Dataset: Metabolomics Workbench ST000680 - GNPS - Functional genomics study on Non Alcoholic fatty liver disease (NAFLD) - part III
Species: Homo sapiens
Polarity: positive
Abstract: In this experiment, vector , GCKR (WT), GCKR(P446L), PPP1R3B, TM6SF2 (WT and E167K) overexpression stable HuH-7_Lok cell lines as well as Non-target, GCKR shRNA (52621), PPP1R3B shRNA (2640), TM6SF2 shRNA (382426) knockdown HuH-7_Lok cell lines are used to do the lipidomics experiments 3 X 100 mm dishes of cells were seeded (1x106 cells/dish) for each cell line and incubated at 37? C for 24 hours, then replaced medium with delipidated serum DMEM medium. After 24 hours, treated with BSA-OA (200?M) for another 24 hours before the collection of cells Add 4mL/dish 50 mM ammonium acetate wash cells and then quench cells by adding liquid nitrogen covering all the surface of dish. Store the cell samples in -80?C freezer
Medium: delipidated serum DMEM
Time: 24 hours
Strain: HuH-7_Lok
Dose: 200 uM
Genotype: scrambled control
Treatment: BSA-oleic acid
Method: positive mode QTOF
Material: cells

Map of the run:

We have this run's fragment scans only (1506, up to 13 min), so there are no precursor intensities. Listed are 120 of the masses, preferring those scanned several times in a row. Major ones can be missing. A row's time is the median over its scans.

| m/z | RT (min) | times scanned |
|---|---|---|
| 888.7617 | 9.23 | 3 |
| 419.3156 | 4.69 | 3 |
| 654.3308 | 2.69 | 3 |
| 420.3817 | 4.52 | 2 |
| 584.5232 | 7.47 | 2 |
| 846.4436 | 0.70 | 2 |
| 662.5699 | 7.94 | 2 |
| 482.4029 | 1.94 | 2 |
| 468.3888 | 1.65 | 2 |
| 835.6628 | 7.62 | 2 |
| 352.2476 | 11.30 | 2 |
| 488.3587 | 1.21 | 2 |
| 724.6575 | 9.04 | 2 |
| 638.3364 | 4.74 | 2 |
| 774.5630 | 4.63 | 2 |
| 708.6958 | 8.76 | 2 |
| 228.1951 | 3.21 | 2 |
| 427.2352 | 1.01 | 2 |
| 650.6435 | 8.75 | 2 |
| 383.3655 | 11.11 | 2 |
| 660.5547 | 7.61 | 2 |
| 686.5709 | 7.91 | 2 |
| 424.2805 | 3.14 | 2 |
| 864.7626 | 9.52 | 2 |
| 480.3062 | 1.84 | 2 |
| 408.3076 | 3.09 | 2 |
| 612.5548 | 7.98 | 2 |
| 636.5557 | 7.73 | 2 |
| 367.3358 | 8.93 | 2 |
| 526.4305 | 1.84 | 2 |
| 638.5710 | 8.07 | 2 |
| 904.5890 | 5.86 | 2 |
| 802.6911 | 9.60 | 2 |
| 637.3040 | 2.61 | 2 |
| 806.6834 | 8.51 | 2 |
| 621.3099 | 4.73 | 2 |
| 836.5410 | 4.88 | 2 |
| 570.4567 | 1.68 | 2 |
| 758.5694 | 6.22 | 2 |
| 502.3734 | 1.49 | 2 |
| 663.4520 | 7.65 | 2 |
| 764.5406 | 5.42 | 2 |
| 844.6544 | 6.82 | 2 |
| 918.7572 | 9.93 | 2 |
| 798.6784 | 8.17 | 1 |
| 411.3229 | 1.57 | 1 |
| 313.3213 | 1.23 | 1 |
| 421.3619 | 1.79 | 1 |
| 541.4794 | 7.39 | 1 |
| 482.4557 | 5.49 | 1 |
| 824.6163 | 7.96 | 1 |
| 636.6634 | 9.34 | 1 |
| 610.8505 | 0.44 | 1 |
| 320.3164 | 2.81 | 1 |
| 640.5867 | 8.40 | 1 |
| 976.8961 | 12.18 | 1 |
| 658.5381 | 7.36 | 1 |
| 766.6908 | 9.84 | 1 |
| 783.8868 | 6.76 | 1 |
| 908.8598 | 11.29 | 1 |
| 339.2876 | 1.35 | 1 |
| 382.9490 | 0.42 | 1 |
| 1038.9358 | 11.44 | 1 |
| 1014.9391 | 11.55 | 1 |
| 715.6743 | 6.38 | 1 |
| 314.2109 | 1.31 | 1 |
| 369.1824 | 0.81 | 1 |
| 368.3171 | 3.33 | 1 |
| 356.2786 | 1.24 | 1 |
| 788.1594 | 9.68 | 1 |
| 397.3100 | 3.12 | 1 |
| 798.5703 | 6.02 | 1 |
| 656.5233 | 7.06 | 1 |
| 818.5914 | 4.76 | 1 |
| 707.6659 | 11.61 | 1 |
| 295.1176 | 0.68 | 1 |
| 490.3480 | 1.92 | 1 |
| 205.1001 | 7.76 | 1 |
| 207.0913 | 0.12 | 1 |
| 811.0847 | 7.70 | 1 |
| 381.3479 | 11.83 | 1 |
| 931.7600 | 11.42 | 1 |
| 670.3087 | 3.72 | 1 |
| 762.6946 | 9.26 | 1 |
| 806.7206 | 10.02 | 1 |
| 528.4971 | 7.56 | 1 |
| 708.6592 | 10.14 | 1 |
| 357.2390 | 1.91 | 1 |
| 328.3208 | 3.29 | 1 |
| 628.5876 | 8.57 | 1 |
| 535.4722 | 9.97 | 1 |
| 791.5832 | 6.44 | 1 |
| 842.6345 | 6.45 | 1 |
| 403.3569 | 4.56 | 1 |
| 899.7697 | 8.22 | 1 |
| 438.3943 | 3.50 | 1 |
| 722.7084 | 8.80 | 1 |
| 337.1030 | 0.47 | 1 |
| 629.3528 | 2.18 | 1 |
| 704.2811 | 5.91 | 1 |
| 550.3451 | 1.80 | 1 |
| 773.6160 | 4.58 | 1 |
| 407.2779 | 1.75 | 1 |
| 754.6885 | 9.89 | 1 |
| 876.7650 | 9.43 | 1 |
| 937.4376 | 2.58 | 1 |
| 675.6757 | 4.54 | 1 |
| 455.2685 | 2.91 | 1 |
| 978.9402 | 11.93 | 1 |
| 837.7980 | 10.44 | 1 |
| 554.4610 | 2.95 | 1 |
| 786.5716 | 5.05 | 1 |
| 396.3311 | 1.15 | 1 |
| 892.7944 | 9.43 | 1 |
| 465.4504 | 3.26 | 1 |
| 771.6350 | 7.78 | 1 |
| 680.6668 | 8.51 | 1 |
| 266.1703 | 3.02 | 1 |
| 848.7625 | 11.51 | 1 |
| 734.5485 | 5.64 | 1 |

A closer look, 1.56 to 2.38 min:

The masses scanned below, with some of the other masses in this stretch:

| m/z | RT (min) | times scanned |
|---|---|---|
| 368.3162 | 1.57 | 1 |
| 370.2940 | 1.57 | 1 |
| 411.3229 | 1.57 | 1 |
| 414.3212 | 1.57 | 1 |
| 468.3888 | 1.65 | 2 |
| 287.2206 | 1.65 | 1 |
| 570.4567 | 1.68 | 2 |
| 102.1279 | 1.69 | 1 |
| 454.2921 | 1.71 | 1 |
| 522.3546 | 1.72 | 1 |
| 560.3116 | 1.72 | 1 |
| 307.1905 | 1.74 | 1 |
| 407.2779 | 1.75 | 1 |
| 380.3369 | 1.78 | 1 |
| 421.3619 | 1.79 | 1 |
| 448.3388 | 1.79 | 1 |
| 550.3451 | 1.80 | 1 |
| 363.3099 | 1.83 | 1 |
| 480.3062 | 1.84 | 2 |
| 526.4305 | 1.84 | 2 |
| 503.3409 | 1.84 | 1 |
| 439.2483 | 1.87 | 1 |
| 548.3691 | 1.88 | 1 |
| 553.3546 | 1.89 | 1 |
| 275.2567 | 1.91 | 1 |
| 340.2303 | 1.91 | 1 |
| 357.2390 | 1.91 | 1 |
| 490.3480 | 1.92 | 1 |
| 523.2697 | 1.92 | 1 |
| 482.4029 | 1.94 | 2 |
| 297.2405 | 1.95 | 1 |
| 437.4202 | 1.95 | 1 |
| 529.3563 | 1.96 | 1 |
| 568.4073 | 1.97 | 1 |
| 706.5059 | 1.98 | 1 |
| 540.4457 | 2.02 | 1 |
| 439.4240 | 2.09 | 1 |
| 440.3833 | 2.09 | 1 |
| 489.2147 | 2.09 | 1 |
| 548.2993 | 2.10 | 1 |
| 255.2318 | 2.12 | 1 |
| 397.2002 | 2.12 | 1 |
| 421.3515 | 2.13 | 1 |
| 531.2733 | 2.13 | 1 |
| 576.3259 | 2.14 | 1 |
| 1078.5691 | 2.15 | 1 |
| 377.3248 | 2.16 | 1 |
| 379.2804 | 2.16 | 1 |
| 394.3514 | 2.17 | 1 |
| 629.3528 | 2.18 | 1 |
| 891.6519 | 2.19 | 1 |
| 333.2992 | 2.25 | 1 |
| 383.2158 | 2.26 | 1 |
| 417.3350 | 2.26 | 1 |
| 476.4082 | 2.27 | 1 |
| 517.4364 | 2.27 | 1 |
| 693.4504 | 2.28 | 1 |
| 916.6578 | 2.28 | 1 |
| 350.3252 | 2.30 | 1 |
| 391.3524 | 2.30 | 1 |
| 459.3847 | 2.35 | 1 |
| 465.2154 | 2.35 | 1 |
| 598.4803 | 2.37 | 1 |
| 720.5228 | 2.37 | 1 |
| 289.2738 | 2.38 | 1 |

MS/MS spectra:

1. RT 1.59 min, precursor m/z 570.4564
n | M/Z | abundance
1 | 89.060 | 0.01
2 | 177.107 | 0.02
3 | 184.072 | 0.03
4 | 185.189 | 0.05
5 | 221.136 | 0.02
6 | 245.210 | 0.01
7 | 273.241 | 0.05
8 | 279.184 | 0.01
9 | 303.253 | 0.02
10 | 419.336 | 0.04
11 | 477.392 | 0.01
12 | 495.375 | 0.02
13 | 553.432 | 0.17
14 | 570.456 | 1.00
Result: Ion formula probably C29H64NO9+.
Candidates for C29H60O9 [M+NH4]+, with the chance of each: CCCCCCCCCCOCCOCCOCCOCCOCCOCCCOCCOCCOCC (in silico): 6%; CCCCCCCCCCOCCOCCOCCOCCOCCOCCOCCOCCOC(C)C: 4%; something else: 90%
Annotated peaks: 89.060 C4H9O2+; 185.189 C12H25O+; 245.210 C14H29O3+; 273.241 C16H33O3+; 303.253 C17H35O4+; 553.432 C29H61O9+ (loss of NH3); 570.456 C29H64NO9+ (precursor)

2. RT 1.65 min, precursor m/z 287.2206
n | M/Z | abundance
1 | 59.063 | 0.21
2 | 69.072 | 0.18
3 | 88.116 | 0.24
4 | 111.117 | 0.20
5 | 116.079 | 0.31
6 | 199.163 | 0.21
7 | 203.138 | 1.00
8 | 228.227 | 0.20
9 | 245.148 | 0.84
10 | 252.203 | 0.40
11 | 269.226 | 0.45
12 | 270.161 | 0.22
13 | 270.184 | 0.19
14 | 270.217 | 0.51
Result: Ion formula probably C16H31O4+.

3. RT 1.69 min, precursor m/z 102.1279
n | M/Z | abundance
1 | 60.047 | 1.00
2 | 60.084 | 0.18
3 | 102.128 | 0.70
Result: Ion formula probably C6H16N+.

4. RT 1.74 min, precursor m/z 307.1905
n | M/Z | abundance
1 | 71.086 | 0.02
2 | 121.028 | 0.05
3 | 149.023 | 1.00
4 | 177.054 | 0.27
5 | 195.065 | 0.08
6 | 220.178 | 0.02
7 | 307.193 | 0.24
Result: Tentatively 2-O-(3-methylbutyl) 1-O-pentyl benzene-1,2-dicarboxylate, CCCCCOC(=O)c1ccccc1C(=O)OCCC(C)C or a related isomer (C18H26O4, [M+H]+). Class: Benzene and substituted derivatives.
Annotated peaks: 121.028 C7H5O2+; 149.023 C8H5O3+; 177.054 C10H9O3+; 195.065 C10H11O4+; 307.193 C18H27O4+ (precursor)

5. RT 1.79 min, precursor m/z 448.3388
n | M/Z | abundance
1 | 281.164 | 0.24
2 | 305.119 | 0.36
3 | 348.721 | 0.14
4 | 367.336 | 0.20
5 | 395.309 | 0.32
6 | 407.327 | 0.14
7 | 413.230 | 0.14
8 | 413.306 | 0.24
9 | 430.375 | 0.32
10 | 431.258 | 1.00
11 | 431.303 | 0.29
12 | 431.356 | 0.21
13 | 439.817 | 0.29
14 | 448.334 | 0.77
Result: Formula: undetermined. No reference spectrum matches.

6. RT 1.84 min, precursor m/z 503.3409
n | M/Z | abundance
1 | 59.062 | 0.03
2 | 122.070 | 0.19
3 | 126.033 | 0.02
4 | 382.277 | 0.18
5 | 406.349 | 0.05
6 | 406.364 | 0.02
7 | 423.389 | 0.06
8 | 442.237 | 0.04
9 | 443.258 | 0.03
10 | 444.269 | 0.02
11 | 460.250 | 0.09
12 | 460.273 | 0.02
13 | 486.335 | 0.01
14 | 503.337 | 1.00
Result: C28H47N4O2S+; most likely C28H47N4O2S as [M]+. No structure assigned.

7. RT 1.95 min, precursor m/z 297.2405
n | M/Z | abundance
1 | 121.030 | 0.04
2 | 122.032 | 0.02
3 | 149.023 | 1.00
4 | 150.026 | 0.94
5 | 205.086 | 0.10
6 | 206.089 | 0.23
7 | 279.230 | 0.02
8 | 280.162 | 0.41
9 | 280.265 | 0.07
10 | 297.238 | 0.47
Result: Ion formula probably C16H34NaO3+. Another ion of the same compound would help confirm this. Much of the strong signal is not assigned to this ion.

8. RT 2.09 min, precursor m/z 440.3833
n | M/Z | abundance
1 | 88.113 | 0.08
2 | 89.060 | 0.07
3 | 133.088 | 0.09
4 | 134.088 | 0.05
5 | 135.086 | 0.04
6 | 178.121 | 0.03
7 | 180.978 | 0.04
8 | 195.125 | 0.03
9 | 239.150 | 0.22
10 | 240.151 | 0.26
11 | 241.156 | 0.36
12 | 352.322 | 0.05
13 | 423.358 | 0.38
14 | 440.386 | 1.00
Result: Ion formula probably C23H52NO6+. The selected precursor is its M+2 isotope peak.

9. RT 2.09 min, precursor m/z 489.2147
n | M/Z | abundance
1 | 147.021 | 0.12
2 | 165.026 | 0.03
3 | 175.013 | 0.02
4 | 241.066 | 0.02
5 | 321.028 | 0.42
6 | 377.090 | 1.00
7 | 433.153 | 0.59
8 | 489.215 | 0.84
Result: Ion formula probably C23H39O7P2+. Another ion of the same compound would help confirm this.
Annotated peaks: 147.021 C5H8O3P+; 321.028 C11H15O7P2+; 377.090 C15H23O7P2+; 433.153 C19H31O7P2+ (loss of C4H8); 489.215 C23H39O7P2+ (precursor)

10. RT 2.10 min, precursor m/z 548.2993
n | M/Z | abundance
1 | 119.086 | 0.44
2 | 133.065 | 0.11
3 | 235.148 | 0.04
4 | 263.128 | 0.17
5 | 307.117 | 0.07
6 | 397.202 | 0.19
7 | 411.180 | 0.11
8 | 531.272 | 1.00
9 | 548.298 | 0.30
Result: C33H42NO6+; most likely C33H38O6 as [M+NH4]+. No structure assigned.
Annotated peaks: 119.086 C9H11+; 133.065 C9H9O+; 263.128 C15H19O4+; 307.117 C16H19O6+; 397.202 C24H29O5+; 411.180 C24H27O6+; 531.272 C33H39O6+ (loss of NH3); 548.298 C33H42NO6+ (precursor)

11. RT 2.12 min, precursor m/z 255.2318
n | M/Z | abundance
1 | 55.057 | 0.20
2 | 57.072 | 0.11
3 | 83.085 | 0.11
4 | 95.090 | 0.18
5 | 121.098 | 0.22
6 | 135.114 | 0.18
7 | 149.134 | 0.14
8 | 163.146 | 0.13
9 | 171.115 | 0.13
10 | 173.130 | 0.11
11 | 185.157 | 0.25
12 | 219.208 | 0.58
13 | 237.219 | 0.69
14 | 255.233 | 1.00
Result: The ion is C16H31O2+. This scan alone may not settle the call.

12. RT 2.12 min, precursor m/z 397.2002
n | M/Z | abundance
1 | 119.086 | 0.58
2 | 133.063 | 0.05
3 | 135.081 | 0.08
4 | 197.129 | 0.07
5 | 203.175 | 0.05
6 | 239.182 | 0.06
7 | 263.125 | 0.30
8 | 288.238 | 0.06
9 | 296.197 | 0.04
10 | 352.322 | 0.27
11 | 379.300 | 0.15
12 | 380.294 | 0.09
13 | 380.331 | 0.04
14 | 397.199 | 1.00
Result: Ion formula probably C24H29O5+.

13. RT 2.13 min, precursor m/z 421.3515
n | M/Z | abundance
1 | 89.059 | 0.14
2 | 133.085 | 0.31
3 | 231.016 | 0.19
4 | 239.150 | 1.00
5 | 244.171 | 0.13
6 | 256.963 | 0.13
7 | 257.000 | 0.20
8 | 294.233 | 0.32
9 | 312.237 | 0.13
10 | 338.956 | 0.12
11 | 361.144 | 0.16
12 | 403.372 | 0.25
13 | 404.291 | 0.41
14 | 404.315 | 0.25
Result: Low-mass fragments fit 89.059 C4H9O2+. Formula: undetermined. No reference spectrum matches.

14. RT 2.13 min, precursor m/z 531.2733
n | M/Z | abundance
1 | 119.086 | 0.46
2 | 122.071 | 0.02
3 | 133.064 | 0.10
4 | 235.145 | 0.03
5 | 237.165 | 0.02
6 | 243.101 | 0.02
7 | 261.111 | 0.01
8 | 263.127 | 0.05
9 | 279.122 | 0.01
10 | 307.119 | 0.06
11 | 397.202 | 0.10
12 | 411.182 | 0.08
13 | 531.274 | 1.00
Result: Comes out with scan 10, and together they fit one molecule, C33H38O6, as [M+NH4]+ there and [M+H]+ here. That would make the ion C33H39O6+.
Annotated peaks: 119.086 C9H11+; 133.064 C9H9O+; 243.101 C15H15O3+; 263.127 C15H19O4+; 307.119 C16H19O6+; 397.202 C24H29O5+; 411.182 C24H27O6+; 531.274 C33H39O6+ (precursor)

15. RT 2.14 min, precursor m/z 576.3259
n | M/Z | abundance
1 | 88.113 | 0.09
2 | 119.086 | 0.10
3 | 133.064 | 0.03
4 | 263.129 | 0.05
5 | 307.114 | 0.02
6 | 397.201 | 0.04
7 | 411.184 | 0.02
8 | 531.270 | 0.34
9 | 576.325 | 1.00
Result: Mass differences fit C2H7N to 531.270. Low-mass fragments fit 119.086 C9H11+, 88.113 C5H14N+. Formula: undetermined. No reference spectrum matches.

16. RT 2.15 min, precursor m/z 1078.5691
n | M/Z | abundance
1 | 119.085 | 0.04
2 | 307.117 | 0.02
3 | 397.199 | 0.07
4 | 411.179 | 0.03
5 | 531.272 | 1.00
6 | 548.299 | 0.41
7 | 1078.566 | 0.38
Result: Appears at about the same time as scan 10, and the two masses fit one molecule, C33H38O6, as [M+NH4]+ there and [2M+NH4]+ here. So this ion is probably C66H80NO12+.

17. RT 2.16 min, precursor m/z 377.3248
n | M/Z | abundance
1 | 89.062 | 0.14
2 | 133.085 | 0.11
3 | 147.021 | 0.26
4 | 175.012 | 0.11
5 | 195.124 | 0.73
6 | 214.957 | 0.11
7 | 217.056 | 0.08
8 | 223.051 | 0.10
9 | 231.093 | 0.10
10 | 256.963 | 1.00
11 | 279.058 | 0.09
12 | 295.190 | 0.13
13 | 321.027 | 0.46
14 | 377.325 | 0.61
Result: C21H45O5+; most likely C21H44O5 as [M+H]+. No structure assigned.

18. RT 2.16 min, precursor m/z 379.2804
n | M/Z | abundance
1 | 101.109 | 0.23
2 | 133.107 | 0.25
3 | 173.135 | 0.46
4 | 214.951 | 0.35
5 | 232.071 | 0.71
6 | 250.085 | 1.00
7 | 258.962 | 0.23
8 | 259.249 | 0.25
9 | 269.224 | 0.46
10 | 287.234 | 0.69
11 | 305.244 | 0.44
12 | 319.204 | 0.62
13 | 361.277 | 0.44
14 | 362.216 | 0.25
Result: Formula: undetermined. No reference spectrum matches.

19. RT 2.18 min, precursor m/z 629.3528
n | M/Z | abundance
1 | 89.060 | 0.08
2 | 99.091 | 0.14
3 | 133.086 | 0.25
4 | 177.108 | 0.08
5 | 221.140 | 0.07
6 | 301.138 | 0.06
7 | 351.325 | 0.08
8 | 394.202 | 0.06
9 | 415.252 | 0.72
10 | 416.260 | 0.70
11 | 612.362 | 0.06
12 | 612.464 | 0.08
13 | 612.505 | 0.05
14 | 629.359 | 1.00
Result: Low-mass fragments fit 99.091 C5H11N2+, 89.060 C4H9O2+. Formula: undetermined. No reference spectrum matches.

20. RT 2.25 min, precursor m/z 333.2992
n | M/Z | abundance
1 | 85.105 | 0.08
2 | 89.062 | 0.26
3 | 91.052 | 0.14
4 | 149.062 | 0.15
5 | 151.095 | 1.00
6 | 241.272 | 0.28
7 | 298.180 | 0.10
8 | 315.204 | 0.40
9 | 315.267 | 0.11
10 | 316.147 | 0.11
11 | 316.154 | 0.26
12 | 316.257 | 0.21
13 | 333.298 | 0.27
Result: The ion is C19H41O4+. This scan alone may not settle the call.

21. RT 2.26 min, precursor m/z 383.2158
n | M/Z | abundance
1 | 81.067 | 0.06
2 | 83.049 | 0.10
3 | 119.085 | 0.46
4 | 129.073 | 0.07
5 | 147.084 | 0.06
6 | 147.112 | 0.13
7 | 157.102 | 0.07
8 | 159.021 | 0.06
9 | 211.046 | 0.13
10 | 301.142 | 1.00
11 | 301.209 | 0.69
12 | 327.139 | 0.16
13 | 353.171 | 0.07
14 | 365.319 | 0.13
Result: Low-mass fragments fit 147.112 C6H15N2O2+, 119.085 C9H11+, 83.049 C5H7O+. Formula: undetermined. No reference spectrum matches.

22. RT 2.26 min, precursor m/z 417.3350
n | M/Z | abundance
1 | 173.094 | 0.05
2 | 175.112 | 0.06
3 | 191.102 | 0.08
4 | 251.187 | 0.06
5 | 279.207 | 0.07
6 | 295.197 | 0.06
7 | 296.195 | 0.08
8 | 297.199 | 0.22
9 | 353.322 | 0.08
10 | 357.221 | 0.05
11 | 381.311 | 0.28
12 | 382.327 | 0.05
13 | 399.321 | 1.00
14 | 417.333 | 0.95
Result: Ion formula probably C27H45O3+. This scan alone may not settle the call.

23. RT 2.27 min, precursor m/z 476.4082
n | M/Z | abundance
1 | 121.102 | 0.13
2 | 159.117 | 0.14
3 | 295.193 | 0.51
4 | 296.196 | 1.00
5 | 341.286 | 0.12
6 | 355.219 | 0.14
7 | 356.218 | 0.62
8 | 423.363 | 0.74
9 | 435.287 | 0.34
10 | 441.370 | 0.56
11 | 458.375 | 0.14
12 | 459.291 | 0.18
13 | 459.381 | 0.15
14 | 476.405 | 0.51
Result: Mass differences fit NH3 to 459.381, H2O + NH3 to 441.370. Low-mass fragments fit 159.117 C12H15+, 121.102 C9H13+. Formula: undetermined. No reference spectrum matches.

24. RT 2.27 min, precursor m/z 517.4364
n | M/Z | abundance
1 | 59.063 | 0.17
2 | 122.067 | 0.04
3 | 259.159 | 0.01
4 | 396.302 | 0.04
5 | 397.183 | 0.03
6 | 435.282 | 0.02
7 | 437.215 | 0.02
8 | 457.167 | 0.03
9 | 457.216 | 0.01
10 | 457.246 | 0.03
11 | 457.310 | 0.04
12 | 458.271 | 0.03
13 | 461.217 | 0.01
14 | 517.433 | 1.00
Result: Ion formula probably C32H57N2O3+. Another ion of the same compound would help confirm this.

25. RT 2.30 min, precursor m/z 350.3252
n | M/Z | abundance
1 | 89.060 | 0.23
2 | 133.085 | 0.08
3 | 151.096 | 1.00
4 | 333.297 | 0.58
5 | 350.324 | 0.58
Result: Tentatively 2-[2-(2-tridecoxyethoxy)ethoxy]ethanol, CCCCCCCCCCCCCOCCOCCOCCO or a related isomer (C19H40O4, [M+NH4]+). Class: Organooxygen compounds.
Annotated peaks: 151.096 C6H15O4+; 333.297 C19H41O4+ (loss of NH3); 350.324 C19H44NO4+ (precursor)

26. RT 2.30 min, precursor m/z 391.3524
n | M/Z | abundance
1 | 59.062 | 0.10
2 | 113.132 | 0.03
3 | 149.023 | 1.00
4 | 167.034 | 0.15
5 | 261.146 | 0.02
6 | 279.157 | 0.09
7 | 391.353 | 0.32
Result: The ion is C21H47N2O4+. Another ion of the same compound would help confirm this.

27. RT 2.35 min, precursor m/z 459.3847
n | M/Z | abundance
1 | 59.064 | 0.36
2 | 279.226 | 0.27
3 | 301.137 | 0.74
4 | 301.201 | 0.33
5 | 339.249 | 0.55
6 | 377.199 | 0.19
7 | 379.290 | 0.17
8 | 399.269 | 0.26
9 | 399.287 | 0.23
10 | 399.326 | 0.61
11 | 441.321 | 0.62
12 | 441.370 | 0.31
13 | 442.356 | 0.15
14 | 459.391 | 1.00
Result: Ion formula probably C30H51O3+. This scan alone may not settle the call.

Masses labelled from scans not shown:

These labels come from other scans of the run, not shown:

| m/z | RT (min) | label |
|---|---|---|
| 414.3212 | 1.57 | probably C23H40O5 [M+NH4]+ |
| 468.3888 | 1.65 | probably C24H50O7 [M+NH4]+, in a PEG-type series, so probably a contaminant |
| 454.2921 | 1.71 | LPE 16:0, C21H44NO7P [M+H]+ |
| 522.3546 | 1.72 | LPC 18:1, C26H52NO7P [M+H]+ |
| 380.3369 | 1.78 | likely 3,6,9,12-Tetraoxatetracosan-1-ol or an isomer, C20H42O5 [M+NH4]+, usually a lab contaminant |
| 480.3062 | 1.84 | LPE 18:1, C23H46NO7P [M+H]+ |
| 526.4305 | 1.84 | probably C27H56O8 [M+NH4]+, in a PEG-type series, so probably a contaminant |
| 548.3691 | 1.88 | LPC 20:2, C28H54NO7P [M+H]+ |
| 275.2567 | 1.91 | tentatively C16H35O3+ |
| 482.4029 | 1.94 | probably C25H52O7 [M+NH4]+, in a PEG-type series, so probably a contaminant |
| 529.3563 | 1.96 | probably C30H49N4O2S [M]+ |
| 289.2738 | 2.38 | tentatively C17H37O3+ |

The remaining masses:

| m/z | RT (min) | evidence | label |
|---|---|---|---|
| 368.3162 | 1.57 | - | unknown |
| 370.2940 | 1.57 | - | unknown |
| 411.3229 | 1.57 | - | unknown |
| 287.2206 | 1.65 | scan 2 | tentatively C16H31O4+ |
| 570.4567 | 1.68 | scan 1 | tentatively C29H64NO9+, in a PEG-type series, so probably a contaminant |
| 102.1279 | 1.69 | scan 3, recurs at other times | tentatively C6H16N+ (perhaps background, or a peak's tail) |
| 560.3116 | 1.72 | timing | probably [M+K]+ of the molecule that gives 522.3546 (LPC 18:1) |
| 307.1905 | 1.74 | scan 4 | tentatively 2-O-(3-methylbutyl) 1-O-pentyl benzene-1,2-dicarboxylate or an isomer, C18H26O4 [M+H]+, usually a lab contaminant |
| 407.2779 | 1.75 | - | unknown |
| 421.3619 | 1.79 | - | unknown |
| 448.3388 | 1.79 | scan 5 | unknown |
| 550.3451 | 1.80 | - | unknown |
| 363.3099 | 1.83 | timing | probably [M+H]+ of the molecule that gives 380.3369 (likely 3,6,9,12-Tetraoxatetracosan-1-ol or an isomer), usually a lab contaminant |
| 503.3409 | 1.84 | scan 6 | probably C28H47N4O2S [M]+ |
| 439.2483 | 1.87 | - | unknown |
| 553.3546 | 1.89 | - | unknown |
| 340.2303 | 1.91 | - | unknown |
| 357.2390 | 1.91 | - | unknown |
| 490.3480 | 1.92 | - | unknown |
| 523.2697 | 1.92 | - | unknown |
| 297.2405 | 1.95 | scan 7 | tentatively C16H34NaO3+ (the spectrum may be mixed) |
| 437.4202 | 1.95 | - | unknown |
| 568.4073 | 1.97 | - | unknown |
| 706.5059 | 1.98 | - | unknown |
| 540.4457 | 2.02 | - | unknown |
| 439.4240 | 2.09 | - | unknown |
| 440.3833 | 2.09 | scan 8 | perhaps an isotope peak of C23H52NO6+ |
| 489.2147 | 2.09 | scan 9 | tentatively C23H39O7P2+ |
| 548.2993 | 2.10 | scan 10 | probably C33H38O6 [M+NH4]+ |
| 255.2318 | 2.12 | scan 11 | probably C16H31O2+ |
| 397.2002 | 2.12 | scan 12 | tentatively C24H29O5+ |
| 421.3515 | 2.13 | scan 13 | unknown |
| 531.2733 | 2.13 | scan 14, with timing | probably [M+H]+ of the molecule that gives 548.2993 (C33H38O6) |
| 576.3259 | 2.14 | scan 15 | unknown |
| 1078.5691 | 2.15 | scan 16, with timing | probably [2M+NH4]+ of the molecule that gives 548.2993 (C33H38O6) |
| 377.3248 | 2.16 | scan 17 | probably C21H44O5 [M+H]+ |
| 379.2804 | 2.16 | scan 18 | unknown |
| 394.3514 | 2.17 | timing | probably [M+NH4]+ of the molecule that gives 377.3248 (C21H44O5) |
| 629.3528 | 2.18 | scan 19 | unknown |
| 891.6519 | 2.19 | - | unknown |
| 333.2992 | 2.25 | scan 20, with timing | probably [M+H]+ of the molecule that gives 350.3252 (tentatively 2-[2-(2-tridecoxyethoxy)ethoxy]ethanol or an isomer), usually a lab contaminant |
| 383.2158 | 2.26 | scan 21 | unknown |
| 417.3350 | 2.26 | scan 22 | tentatively C27H45O3+ |
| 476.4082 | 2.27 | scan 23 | unknown |
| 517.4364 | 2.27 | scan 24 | tentatively C32H57N2O3+ |
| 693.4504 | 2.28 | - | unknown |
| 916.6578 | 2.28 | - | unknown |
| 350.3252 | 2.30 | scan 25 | tentatively 2-[2-(2-tridecoxyethoxy)ethoxy]ethanol or an isomer, C19H40O4 [M+NH4]+, usually a lab contaminant |
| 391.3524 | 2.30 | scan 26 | probably C21H47N2O4+ |
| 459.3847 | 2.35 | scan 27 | tentatively C30H51O3+ |
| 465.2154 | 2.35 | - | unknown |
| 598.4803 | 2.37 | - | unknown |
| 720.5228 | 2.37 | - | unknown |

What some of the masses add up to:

- At 1.72 min, 2 masses probably come from one molecule, LPC 18:1 (C26H52NO7P): 522.3546 [M+H]+ and 560.3116 [M+K]+.
- At 1.78 min, 2 masses probably come from one molecule, likely 3,6,9,12-Tetraoxatetracosan-1-ol or an isomer (C20H42O5), usually a lab contaminant: 380.3369 [M+NH4]+ and 363.3099 [M+H]+.
- At 2.10 min, 3 masses probably come from one molecule, C33H38O6: 548.2993 [M+NH4]+, 531.2733 [M+H]+ and 1078.5691 [2M+NH4]+.
- At 2.16 min, 2 masses probably come from one molecule, C21H44O5: 377.3248 [M+H]+ and 394.3514 [M+NH4]+.
- At 2.30 min, 2 masses probably come from one molecule, tentatively 2-[2-(2-tridecoxyethoxy)ethoxy]ethanol or an isomer (C19H40O4), usually a lab contaminant: 350.3252 [M+NH4]+ and 333.2992 [M+H]+.